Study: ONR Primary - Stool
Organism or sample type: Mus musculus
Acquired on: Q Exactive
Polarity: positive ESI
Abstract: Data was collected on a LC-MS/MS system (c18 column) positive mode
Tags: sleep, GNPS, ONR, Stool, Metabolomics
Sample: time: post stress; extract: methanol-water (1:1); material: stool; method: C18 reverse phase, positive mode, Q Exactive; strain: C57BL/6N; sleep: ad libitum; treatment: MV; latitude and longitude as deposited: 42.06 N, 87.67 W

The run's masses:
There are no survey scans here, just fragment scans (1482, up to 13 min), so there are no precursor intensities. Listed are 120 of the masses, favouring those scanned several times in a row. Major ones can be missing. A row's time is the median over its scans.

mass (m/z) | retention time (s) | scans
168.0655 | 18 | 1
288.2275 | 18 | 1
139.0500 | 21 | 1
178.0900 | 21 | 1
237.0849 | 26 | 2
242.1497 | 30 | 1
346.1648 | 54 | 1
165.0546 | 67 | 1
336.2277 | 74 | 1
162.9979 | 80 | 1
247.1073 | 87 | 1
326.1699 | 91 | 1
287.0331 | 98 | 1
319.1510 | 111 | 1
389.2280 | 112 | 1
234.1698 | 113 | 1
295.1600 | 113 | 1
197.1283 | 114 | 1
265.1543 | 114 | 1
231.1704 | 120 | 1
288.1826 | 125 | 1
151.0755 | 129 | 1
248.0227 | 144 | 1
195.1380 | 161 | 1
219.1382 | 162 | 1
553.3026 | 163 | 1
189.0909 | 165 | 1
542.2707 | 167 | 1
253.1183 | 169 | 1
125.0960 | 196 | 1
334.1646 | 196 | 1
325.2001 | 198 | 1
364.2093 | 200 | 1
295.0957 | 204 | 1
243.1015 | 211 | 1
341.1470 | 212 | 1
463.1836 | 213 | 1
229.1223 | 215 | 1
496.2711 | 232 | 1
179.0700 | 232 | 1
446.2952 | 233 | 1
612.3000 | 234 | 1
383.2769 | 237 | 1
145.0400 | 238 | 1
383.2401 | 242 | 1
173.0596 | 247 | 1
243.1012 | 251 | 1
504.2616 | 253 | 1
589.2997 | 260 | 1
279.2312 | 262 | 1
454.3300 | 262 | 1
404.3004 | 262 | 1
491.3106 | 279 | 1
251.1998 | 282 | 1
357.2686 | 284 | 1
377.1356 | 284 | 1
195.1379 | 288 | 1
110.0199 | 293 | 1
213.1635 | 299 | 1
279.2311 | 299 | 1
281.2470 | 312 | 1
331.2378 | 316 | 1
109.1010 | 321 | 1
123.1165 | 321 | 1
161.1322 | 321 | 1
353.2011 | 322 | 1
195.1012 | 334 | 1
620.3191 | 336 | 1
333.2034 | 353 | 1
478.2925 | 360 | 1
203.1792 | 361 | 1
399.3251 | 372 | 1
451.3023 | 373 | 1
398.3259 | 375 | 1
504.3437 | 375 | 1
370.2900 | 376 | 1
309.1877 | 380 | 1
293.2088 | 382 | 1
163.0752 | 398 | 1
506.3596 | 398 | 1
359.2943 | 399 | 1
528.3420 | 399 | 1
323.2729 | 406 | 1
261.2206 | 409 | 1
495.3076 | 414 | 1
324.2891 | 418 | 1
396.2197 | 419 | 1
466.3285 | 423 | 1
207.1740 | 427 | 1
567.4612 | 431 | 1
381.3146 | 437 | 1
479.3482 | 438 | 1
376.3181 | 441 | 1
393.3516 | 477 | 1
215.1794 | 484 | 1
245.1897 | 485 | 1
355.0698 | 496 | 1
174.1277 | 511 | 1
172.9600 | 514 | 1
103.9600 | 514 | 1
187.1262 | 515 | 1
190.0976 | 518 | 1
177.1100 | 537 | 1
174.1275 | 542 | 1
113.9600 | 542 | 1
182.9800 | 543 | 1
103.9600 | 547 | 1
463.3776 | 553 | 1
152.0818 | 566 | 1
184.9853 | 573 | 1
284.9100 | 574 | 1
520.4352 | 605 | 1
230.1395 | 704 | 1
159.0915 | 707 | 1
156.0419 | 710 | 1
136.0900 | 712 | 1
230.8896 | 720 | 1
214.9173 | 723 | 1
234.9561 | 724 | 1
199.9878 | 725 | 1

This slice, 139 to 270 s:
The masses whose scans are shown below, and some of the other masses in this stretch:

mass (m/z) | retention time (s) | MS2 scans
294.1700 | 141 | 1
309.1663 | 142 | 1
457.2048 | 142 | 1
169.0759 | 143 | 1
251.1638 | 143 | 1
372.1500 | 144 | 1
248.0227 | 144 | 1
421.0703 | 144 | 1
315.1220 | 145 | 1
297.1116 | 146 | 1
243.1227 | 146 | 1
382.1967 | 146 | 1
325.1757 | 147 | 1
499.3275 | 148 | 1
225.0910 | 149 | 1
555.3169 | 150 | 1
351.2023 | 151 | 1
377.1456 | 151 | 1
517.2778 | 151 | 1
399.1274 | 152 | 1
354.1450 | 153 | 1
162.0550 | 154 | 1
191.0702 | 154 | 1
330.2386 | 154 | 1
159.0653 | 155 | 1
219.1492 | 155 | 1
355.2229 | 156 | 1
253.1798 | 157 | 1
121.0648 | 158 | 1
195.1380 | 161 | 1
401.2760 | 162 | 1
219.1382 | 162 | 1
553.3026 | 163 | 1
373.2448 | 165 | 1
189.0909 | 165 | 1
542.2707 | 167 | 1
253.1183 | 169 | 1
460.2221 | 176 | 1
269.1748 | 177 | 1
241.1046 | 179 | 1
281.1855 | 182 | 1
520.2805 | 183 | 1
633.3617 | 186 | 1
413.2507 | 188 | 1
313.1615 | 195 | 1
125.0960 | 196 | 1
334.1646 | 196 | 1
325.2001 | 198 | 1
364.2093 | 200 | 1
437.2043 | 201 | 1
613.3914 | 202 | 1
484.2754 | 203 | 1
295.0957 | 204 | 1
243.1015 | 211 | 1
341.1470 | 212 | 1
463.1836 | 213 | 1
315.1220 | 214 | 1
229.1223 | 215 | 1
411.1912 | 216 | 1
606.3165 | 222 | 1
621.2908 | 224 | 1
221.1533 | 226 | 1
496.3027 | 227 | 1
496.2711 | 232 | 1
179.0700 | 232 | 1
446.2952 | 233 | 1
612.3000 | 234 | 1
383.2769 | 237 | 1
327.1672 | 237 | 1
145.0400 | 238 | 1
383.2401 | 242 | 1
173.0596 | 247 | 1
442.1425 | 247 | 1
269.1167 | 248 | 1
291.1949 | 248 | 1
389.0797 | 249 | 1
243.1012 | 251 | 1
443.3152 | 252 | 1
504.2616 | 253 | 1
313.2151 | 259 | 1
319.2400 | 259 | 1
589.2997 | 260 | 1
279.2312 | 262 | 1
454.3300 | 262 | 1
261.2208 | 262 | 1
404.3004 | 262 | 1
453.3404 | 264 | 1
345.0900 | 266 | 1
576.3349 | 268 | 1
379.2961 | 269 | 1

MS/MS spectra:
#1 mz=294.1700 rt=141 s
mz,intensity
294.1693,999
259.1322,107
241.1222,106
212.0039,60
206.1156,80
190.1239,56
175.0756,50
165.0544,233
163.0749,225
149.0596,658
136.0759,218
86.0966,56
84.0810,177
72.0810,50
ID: Ion formula probably C16H24NO4+. (p = 0.72).
Annotated peaks:
- 294.1693 C16H24NO4+ (precursor)
- 259.1322 C16H19O3+
- 241.1222 C16H17O2+
- 175.0756 C11H11O2+
- 165.0544 C9H9O3+
- 163.0749 C10H11O2+
- 149.0596 C9H9O2+
- 136.0759 C8H10NO+
- 86.0966 C5H12N+
- 84.0810 C5H10N+
- 72.0810 C4H10N+

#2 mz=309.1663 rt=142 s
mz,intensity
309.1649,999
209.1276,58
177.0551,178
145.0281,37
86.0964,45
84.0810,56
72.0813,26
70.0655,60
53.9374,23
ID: Small ions: 86.0964 C5H12N+, 84.0810 C5H10N+, 72.0813 C4H10N+, 70.0655 C4H8N+. No confident formula. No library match.

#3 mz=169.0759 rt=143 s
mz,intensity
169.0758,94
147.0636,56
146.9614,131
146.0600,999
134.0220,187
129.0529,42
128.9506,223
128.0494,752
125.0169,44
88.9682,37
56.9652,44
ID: Probably not a sample metabolite as such: calcium adduct ion, CaC5H13N4+. (p = 0.74)

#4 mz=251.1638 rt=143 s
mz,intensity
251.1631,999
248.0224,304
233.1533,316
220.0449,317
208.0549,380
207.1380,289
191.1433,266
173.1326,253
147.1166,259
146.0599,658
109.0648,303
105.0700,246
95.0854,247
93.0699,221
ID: Composition C15H23O3+; not identified further. (p = 1.00).
Annotated peaks:
- 251.1631 C15H23O3+ (precursor)
- 233.1533 C15H21O2+
- 207.1380 C13H19O2+
- 191.1433 C13H19O+
- 173.1326 C13H17+
- 147.1166 C11H15+
- 109.0648 C7H9O+
- 105.0700 C8H9+
- 95.0854 C7H11+
- 93.0699 C7H9+

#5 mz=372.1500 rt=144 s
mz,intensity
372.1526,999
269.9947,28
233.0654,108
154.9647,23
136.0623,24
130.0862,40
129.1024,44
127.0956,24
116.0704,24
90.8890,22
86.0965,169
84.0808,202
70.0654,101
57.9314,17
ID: Small ions: 130.0862 C6H12NO2+, 129.1024 C6H13N2O+, 116.0704 C5H10NO2+, 86.0965 C5H12N+, 84.0808 C5H10N+, 70.0654 C4H8N+. No confident formula. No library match.

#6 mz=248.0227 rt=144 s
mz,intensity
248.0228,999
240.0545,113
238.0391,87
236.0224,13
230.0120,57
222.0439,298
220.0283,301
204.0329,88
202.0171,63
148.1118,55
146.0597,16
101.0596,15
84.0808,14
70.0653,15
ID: Probably not a sample metabolite as such: calcium adduct ion, CaC10H10NO4+. (p = 0.82)

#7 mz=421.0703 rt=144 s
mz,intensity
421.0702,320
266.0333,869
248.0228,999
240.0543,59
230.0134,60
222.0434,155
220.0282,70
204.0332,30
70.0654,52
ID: Small ions: 70.0654 C4H8N+. Formula candidates: C18H17N2O8S+ 0.23. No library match.

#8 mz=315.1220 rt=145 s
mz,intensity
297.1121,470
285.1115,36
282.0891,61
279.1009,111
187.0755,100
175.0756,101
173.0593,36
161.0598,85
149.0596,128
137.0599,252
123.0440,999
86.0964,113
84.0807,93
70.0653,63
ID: Mass differences fit H2O to 297.1121, 2 H2O to 279.1009. Small ions: 137.0599 C8H9O2+, 123.0440 C7H7O2+, 86.0964 C5H12N+, 84.0807 C5H10N+, 70.0653 C4H8N+. No confident formula. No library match.

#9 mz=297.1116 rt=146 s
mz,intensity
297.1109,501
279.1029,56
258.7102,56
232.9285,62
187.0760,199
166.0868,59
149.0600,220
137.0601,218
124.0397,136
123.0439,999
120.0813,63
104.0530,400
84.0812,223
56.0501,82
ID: Small ions: 166.0868 C9H12NO2+, 137.0601 C8H9O2+, 124.0397 C6H6NO2+, 123.0439 C7H7O2+, 120.0813 C8H10N+, 84.0812 C5H10N+, 56.0501 C3H6N+. No confident formula. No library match.

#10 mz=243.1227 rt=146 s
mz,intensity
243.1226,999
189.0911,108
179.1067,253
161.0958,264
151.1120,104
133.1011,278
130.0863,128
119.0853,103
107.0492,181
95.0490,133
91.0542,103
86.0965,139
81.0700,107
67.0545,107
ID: Mass differences fit 3 H2O to 189.0911, CH2O2 + H2O to 179.1067, C6H10O5 to 81.0700. Small ions: 151.1120 C10H15O+, 133.1011 C10H13+, 119.0853 C9H11+, 107.0492 C7H7O+, 95.0490 C6H7O+, 91.0542 C7H7+, 86.0965 C5H12N+, 81.0700 C6H9+, 67.0545 C5H7+. No confident formula. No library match.

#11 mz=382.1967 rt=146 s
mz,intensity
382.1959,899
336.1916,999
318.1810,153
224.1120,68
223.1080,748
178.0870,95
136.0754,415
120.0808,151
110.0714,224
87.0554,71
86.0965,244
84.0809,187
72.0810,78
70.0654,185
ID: Tentatively Ser-Tyr-Ile, CCC(C)C(NC(=O)C(Cc1ccc(O)cc1)NC(=O)C(N)CO)C(=O)O or a related isomer (C18H27N3O6, [M+H]+). (p = 0.51).
Annotated peaks:
- 382.1959 C18H28N3O6+ (precursor)
- 336.1916 C17H26N3O4+
- 318.1810 C17H24N3O3+
- 223.1080 C11H15N2O3+
- 178.0870 C10H12NO2+
- 136.0754 C8H10NO+
- 120.0808 C8H10N+
- 110.0714 C5H8N3+
- 87.0554 C3H7N2O+
- 86.0965 C5H12N+
- 84.0809 C5H10N+
- 72.0810 C4H10N+
- 70.0654 C4H8N+

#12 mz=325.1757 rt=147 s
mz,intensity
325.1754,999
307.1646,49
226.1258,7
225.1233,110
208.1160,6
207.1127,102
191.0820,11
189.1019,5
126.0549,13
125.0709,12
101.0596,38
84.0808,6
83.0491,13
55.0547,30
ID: Ion formula probably C16H25N2O5+. This scan alone may not settle the call. (p = 0.78).
Annotated peaks:
- 325.1754 C16H25N2O5+ (precursor)
- 307.1646 C16H23N2O4+
- 225.1233 C11H17N2O3+
- 207.1127 C11H15N2O2+
- 191.0820 C10H11N2O2+
- 189.1019 C11H13N2O+
- 126.0549 C6H8NO2+
- 125.0709 C6H9N2O+
- 101.0596 C5H9O2+
- 84.0808 C5H10N+
- 83.0491 C5H7O+
- 55.0547 C4H7+

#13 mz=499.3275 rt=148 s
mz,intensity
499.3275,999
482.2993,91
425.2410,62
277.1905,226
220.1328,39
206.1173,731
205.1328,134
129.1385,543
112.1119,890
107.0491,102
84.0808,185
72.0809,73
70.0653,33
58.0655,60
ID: Tentatively O=C(CCc1ccccc1O)NCCCNCCCCNCCCNC(=O)CCc1ccccc1O or a related isomer (C28H42N4O4, [M+H]+). (p = 0.51). Likely class: Phenols.
Annotated peaks:
- 499.3275 C28H43N4O4+ (precursor)
- 482.2993 C28H40N3O4+
- 277.1905 C16H25N2O2+
- 220.1328 C13H18NO2+
- 206.1173 C12H16NO2+
- 205.1328 C12H17N2O+
- 129.1385 C7H17N2+
- 112.1119 C7H14N+
- 107.0491 C7H7O+
- 84.0808 C5H10N+
- 72.0809 C4H10N+
- 58.0655 C3H8N+
Candidates for C28H42N4O4 [M+H]+, with the chance of each:
- O=C(CCc1ccccc1O)NCCCNCCCCNCCCNC(=O)CCc1ccccc1O (17%)
- NCCCNCCCCN(CCCNC(=O)CCc1ccc(O)cc1)C(=O)CCc1ccc(O)cc1 (in silico) (7%)
- O=C(CCc1ccc(O)cc1)NCCCNCCCCNCCCNC(=O)CCc1ccc(O)cc1 (4%)
- none of these (72%)

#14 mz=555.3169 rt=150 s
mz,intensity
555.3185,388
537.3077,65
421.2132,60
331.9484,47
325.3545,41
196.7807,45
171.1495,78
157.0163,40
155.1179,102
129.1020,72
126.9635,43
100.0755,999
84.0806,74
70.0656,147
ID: Ion formula probably C30H43N4O6+. This scan alone may not settle the call. (p = 0.69).
Annotated peaks:
- 555.3185 C30H43N4O6+ (precursor)
- 537.3077 C30H41N4O5+
- 421.2132 C25H29N2O4+
- 171.1495 C9H19N2O+
- 155.1179 C8H15N2O+
- 129.1020 C6H13N2O+
- 100.0755 C5H10NO+
- 84.0806 C5H10N+
- 70.0656 C4H8N+

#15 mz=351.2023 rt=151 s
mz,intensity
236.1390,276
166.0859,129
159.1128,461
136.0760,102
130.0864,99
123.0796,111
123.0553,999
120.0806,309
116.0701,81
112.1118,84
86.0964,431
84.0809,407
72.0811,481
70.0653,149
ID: Ion C17H27N4O4+, likely [M+H]+ of C17H26N4O4; structure open. This scan alone may not settle the call. (p = 0.74).
Annotated peaks:
- 236.1390 C12H18N3O2+
- 166.0859 C9H12NO2+
- 159.1128 C7H15N2O2+
- 136.0760 C8H10NO+
- 130.0864 C6H12NO2+
- 123.0796 C8H11O+
- 123.0553 C6H7N2O+
- 120.0806 C8H10N+
- 116.0701 C5H10NO2+
- 112.1118 C7H14N+
- 86.0964 C5H12N+
- 84.0809 C5H10N+
- 72.0811 C4H10N+
- 70.0653 C4H8N+

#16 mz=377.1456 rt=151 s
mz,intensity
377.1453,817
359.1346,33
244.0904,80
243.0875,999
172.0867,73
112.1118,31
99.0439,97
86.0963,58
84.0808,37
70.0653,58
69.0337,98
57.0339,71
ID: Level 2: Riboflavin | C17H20N4O6 | [M+H]+ | c1c(C)c(C)cc2c1nc1c(=O)[nH]c(=O)nc-1n2CC(O)C(O)C(O)CO. Class: Organoheterocyclic compounds > Pteridines and derivatives.
Annotated peaks:
- 377.1453 C17H21N4O6+ (precursor)
- 359.1346 C17H19N4O5+
- 243.0875 C12H11N4O2+ from *n1c2nc(=O)[nH]c(=O)c-2nc2cc(C)c(C)cc21
- 172.0867 C10H10N3+
- 99.0439 C5H7O2+
- 69.0337 C4H5O+
- 57.0339 C3H5O+

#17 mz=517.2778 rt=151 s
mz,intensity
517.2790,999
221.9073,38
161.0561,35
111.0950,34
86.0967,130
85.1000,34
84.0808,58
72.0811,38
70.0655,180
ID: Ion C28H38N4NaO4+, likely [M+Na]+ of C28H38N4O4; structure open. (p = 0.90). Likely class: Macrolactams. Another ion of the same compound would help confirm this.
Annotated peaks:
- 517.2790 C28H38N4NaO4+ (precursor)
- 161.0561 C5H9N2O4+
- 86.0967 C5H12N+
- 84.0808 C5H10N+
- 72.0811 C4H10N+
- 70.0655 C4H8N+

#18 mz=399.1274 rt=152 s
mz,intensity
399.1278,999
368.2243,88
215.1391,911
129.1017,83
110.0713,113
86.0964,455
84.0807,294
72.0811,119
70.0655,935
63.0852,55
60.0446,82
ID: Appears at about the same time as scan 16, and the two masses fit one molecule, C17H20N4O6, as [M+H]+ there and [M+Na]+ here. Likely Riboflavin, Cc1cc2nc3c(=O)[nH]c(=O)nc-3n(CC(O)C(O)C(O)CO)c2cc1C (C17H20N4O6, [M+Na]+). This scan alone may not settle the call. (p = 0.76).
Annotated peaks:
- 399.1278 C17H20N4NaO6+ (precursor)
- 129.1017 C6H13N2O+
- 110.0713 C5H8N3+
- 86.0964 C5H12N+
- 84.0807 C5H10N+
- 72.0811 C4H10N+
- 70.0655 C4H8N+
- 60.0446 C2H6NO+
Candidates for C17H20N4O6 [M+Na]+, with the chance of each:
- Riboflavin, Cc1cc2nc3c(=O)[nH]c(=O)nc-3n(CC(O)C(O)C(O)CO)c2cc1C (76%)
- none of these (24%)

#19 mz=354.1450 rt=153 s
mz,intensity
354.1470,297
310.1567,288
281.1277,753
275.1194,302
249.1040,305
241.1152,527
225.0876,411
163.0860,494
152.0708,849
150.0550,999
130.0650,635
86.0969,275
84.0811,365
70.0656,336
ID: Ion C19H20N3O4+, likely [M+H]+ of C19H19N3O4; structure open. (p = 0.77).
Annotated peaks:
- 354.1470 C19H20N3O4+ (precursor)
- 281.1277 C17H17N2O2+
- 225.0876 C10H13N2O4+
- 163.0860 C9H11N2O+
- 152.0708 C8H10NO2+
- 150.0550 C8H8NO2+
- 130.0650 C9H8N+
- 86.0969 C5H12N+
- 84.0811 C5H10N+
- 70.0656 C4H8N+
Candidates for C19H19N3O4 [M+H]+, with the chance of each:
- Cc1ncc(CO)c(C2NC(C(=O)O)Cc3c2[nH]c2ccccc32)c1O (36%)
- Cc1ncc(CO)c(C=NC(Cc2c[nH]c3ccccc23)C(=O)O)c1O (9%)
- O=C(O)C1=CC(=CC=NC(Cc2c[nH]c3ccccc23)C(=O)O)CCN1 (7%)
- none of these (48%)

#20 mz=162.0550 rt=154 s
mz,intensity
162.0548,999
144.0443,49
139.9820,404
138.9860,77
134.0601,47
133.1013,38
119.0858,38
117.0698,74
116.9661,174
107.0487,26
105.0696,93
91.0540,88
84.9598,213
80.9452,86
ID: Ion formula probably C9H8NO2+. This scan alone may not settle the call.

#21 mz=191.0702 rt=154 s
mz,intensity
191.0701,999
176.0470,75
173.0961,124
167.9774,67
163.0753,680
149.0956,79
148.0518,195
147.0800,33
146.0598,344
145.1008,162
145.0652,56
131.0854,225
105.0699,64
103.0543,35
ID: Tentatively 3,4-Dimethoxycinnamic acid, COc1ccc(C=CC(=O)O)cc1OC or a related isomer (C11H12O4, [M+H-H2O]+). (p = 0.63).
Annotated peaks:
- 191.0701 C11H11O3+ (precursor)
- 176.0470 C10H8O3+•
- 163.0753 C10H11O2+
- 148.0518 C9H8O2+•
- 147.0800 C10H11O+
- 145.0652 C10H9O+
- 105.0699 C8H9+
- 103.0543 C8H7+
Candidates for C11H12O4 [M+H-H2O]+, with the chance of each:
- 3,4-Dimethoxycinnamic acid, COc1ccc(C=CC(=O)O)cc1OC (43%)
- 3,5-Dimethoxycinnamic acid, COc1cc(C=CC(=O)O)cc(OC)c1 (3%)
- none of these (54%)

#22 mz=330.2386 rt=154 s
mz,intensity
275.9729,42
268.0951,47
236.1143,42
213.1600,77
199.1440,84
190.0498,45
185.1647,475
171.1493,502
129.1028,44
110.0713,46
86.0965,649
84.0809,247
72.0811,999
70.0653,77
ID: Tentatively Val-Val-Ile, CCC(C)C(NC(=O)C(NC(=O)C(N)C(C)C)C(C)C)C(=O)O or a related isomer (C16H31N3O4, [M+H]+). (p = 0.52). Likely class: Polypeptides.
Annotated peaks:
- 213.1600 C11H21N2O2+
- 199.1440 C10H19N2O2+
- 185.1647 C10H21N2O+
- 171.1493 C9H19N2O+
- 129.1028 C6H13N2O+
- 110.0713 C5H8N3+
- 86.0965 C5H12N+
- 84.0809 C5H10N+
- 72.0811 C4H10N+
- 70.0653 C4H8N+
Candidates for C16H31N3O4 [M+H]+, with the chance of each:
- Val-Val-Ile, CCC(C)C(NC(=O)C(NC(=O)C(N)C(C)C)C(C)C)C(=O)O (21%)
- Val-Ile-Val, CCC(C)C(NC(=O)C(N)C(C)C)C(=O)NC(C(=O)O)C(C)C (13%)
- none of these (66%)

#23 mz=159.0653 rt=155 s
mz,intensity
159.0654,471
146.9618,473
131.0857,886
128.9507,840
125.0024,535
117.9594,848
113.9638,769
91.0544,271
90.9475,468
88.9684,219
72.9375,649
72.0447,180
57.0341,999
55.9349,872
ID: Ion formula probably C7H11O4+. This scan alone may not settle the call. Much of the strong signal is not assigned to this ion.

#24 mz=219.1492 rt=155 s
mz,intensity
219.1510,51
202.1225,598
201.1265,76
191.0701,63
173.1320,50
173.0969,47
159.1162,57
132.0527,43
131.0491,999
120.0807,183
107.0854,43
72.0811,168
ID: Tentatively Cinnamoyl putrescin, NCCCCNC(=O)C=Cc1ccccc1 (C13H18N2O, [M+H]+). (p = 0.65). Likely class: Cinnamic acids and derivatives.
Annotated peaks:
- 219.1510 C13H19N2O+ (precursor)
- 202.1225 C13H16NO+
- 173.0969 C12H13O+
- 159.1162 C12H15+
- 131.0491 C9H7O+
- 120.0807 C8H10N+
- 107.0854 C8H11+
- 72.0811 C4H10N+
Candidates for C13H18N2O [M+H]+, with the chance of each:
- Cinnamoyl putrescin, NCCCCNC(=O)C=Cc1ccccc1 (65%)
- none of these (35%)

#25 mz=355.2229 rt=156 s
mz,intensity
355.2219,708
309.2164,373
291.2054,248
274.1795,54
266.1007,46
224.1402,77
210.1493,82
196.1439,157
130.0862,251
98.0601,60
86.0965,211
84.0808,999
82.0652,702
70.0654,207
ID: Ion formula probably C18H31N2O5+. This scan alone may not settle the call. (p = 0.80).
Annotated peaks:
- 355.2219 C18H31N2O5+ (precursor)
- 309.2164 C17H29N2O3+
- 291.2054 C17H27N2O2+
- 274.1795 C17H24NO2+
- 210.1493 C12H20NO2+
- 130.0862 C6H12NO2+
- 98.0601 C5H8NO+
- 86.0965 C5H12N+
- 84.0808 C5H10N+
- 82.0652 C5H8N+
- 70.0654 C4H8N+

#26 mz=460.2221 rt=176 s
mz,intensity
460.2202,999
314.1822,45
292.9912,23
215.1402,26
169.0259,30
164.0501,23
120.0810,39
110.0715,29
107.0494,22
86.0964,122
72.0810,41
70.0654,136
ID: Small ions: 120.0810 C8H10N+, 107.0494 C7H7O+, 86.0964 C5H12N+, 72.0810 C4H10N+, 70.0654 C4H8N+. No confident formula. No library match.

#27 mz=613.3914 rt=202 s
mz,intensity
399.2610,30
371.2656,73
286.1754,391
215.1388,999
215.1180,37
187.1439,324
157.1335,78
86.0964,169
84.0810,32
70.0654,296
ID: Tentatively CCC(C)C(NC(=O)C(N)C(C)O)C(=O)NC(CC(C)C)C(=O)NC(C)C(=O)N1CCCC1C(=O)NC(C(=O)O)C(C)C or a related isomer (C29H52N6O8, [M+H]+). (p = 0.52).
Annotated peaks:
- 371.2656 C18H35N4O4+
- 286.1754 C13H24N3O4+
- 215.1388 C10H19N2O3+
- 187.1439 C9H19N2O2+
- 157.1335 C8H17N2O+
- 86.0964 C5H12N+
- 70.0654 C4H8N+

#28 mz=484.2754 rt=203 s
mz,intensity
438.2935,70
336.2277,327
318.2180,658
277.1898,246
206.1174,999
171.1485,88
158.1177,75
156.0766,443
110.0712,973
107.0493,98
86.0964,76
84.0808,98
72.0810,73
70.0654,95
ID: Small ions: 158.1177 C8H16NO2+, 156.0766 C6H10N3O2+, 110.0712 C5H8N3+, 107.0493 C7H7O+, 86.0964 C5H12N+, 84.0808 C5H10N+, 72.0810 C4H10N+, 70.0654 C4H8N+. Formula candidates: C22H38N5O7+ 0.21. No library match.

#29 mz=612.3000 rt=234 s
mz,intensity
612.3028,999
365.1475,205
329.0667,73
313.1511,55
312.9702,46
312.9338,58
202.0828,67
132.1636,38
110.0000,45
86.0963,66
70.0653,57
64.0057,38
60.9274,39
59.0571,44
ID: Small ions: 86.0963 C5H12N+, 70.0653 C4H8N+. No confident formula. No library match.

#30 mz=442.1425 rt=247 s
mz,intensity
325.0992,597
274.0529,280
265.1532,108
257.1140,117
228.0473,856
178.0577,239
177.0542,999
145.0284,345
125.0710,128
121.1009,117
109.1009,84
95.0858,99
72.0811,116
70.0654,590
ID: Formula candidates: C22H24N3O5S+ 0.77. If right, neutral C22H23N3O5S, [M+H]+. Assuming C22H24N3O5S+: fragments: 325.0992 C18H17N2O2S+, 274.0529 C14H12NO3S+, 257.1140 C11H17N2O5+, 228.0473 C13H10NOS+, 177.0542 C10H9O3+, 145.0284 C9H5O2+, 125.0710 C6H9N2O+, 121.1009 C9H13+, 109.1009 C8H13+, 95.0858 C7H11+, 72.0811 C4H10N+, 70.0654 C4H8N+. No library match.

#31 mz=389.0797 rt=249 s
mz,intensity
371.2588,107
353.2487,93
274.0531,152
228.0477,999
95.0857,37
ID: Formula candidates: C18H17N2O6S+ 0.72. If right, neutral C18H16N2O6S, [M+H]+. Assuming C18H17N2O6S+: assigned ions: 274.0531 C14H12NO3S+, 228.0477 C13H10NOS+. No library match.

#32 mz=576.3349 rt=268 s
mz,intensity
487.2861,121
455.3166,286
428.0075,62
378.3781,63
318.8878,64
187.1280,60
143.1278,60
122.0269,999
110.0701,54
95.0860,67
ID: Formula candidates: C32H50NO6S+ 0.58. Assuming C32H50NO6S+: fragment formulas: 487.2861 C29H43O4S+, 455.3166 C29H43O4+, 122.0269 C3H8NO2S+, 95.0860 C7H11+. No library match.

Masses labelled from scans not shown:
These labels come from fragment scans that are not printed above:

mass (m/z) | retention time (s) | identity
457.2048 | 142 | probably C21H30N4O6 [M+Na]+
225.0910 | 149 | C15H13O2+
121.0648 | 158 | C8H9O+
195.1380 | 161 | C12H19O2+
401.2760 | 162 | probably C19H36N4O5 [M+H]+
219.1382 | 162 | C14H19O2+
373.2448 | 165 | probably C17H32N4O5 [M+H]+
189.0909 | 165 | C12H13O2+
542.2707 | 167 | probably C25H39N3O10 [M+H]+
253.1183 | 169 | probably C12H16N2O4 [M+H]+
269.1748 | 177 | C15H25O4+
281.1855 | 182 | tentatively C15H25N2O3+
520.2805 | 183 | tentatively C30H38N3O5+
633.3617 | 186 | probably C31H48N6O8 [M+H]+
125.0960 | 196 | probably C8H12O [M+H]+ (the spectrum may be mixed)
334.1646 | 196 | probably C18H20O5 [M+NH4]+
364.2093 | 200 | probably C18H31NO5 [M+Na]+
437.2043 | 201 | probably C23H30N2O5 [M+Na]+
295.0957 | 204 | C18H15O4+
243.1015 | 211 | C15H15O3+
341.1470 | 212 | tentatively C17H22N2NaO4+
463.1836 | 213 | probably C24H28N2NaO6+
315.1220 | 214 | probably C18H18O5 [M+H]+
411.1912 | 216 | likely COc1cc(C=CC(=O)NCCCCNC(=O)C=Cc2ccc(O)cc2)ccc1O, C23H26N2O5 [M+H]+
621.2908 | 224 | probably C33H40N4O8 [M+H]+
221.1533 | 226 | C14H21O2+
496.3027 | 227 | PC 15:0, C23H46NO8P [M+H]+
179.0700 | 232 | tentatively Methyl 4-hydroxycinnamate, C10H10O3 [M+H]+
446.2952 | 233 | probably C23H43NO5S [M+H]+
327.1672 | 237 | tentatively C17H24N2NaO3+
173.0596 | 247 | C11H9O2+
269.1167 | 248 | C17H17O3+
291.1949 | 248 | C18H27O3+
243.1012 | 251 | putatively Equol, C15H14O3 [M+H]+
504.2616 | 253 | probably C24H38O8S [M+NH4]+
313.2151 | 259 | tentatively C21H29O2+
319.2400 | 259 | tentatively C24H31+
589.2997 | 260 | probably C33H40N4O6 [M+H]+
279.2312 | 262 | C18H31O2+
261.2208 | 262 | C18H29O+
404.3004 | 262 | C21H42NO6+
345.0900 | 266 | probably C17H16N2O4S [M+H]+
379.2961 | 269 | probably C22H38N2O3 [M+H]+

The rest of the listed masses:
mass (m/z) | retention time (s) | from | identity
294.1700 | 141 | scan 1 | tentatively C16H24NO4+
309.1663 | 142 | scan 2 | unknown
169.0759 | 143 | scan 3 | probably a calcium adduct ion
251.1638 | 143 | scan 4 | C15H23O3+
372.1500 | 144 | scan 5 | unknown
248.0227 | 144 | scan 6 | probably a calcium adduct ion
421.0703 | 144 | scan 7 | unknown
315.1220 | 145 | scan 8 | unknown
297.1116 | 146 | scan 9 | unknown
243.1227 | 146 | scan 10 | unknown
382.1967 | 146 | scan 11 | tentatively Ser-Tyr-Ile or an isomer, C18H27N3O6 [M+H]+
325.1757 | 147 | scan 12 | tentatively C16H25N2O5+
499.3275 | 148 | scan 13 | tentatively O=C(CCc1ccccc1O)NCCCNCCCCNCCCNC(=O)CCc1ccccc1O or an isomer, C28H42N4O4 [M+H]+
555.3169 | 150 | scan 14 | tentatively C30H43N4O6+
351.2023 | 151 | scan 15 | probably C17H26N4O4 [M+H]+
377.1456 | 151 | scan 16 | putatively Riboflavin, C17H20N4O6 [M+H]+
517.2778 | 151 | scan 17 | probably C28H38N4O4 [M+Na]+
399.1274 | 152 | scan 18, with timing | probably [M+Na]+ of the molecule that gives 377.1456 (putatively Riboflavin)
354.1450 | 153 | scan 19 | probably C19H19N3O4 [M+H]+
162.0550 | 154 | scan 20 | tentatively C9H8NO2+
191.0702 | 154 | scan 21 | tentatively 3,4-Dimethoxycinnamic acid or an isomer, C11H12O4 [M+H-H2O]+
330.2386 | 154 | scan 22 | tentatively Val-Val-Ile or an isomer, C16H31N3O4 [M+H]+
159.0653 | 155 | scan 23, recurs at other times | tentatively C7H11O4+ (the spectrum may be mixed) (perhaps background, or a peak's tail)
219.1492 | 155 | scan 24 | tentatively Cinnamoyl putrescin, C13H18N2O [M+H]+
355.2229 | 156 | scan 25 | tentatively C18H31N2O5+
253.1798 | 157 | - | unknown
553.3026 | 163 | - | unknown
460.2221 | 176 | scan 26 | unknown
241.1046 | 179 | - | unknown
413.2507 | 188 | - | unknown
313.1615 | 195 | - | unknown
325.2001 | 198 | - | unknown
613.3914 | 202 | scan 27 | tentatively CCC(C)C(NC(=O)C(N)C(C)O)C(=O)NC(CC(C)C)C(=O)NC(C)C(=O)N1CCCC1C(=O)NC(C(=O)O)C(C)C or an isomer, C29H52N6O8 [M+H]+
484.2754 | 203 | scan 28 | unknown
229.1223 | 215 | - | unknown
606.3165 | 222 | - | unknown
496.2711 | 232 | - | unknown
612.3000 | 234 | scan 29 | unknown
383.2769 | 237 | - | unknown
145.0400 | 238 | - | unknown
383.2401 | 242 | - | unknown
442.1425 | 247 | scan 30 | unknown
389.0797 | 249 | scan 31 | unknown
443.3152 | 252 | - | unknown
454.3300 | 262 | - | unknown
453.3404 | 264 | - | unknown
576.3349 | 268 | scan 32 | unknown

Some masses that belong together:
- At 151 s, 2 masses probably come from one molecule, putatively Riboflavin (C17H20N4O6): 377.1456 [M+H]+ and 399.1274 [M+Na]+.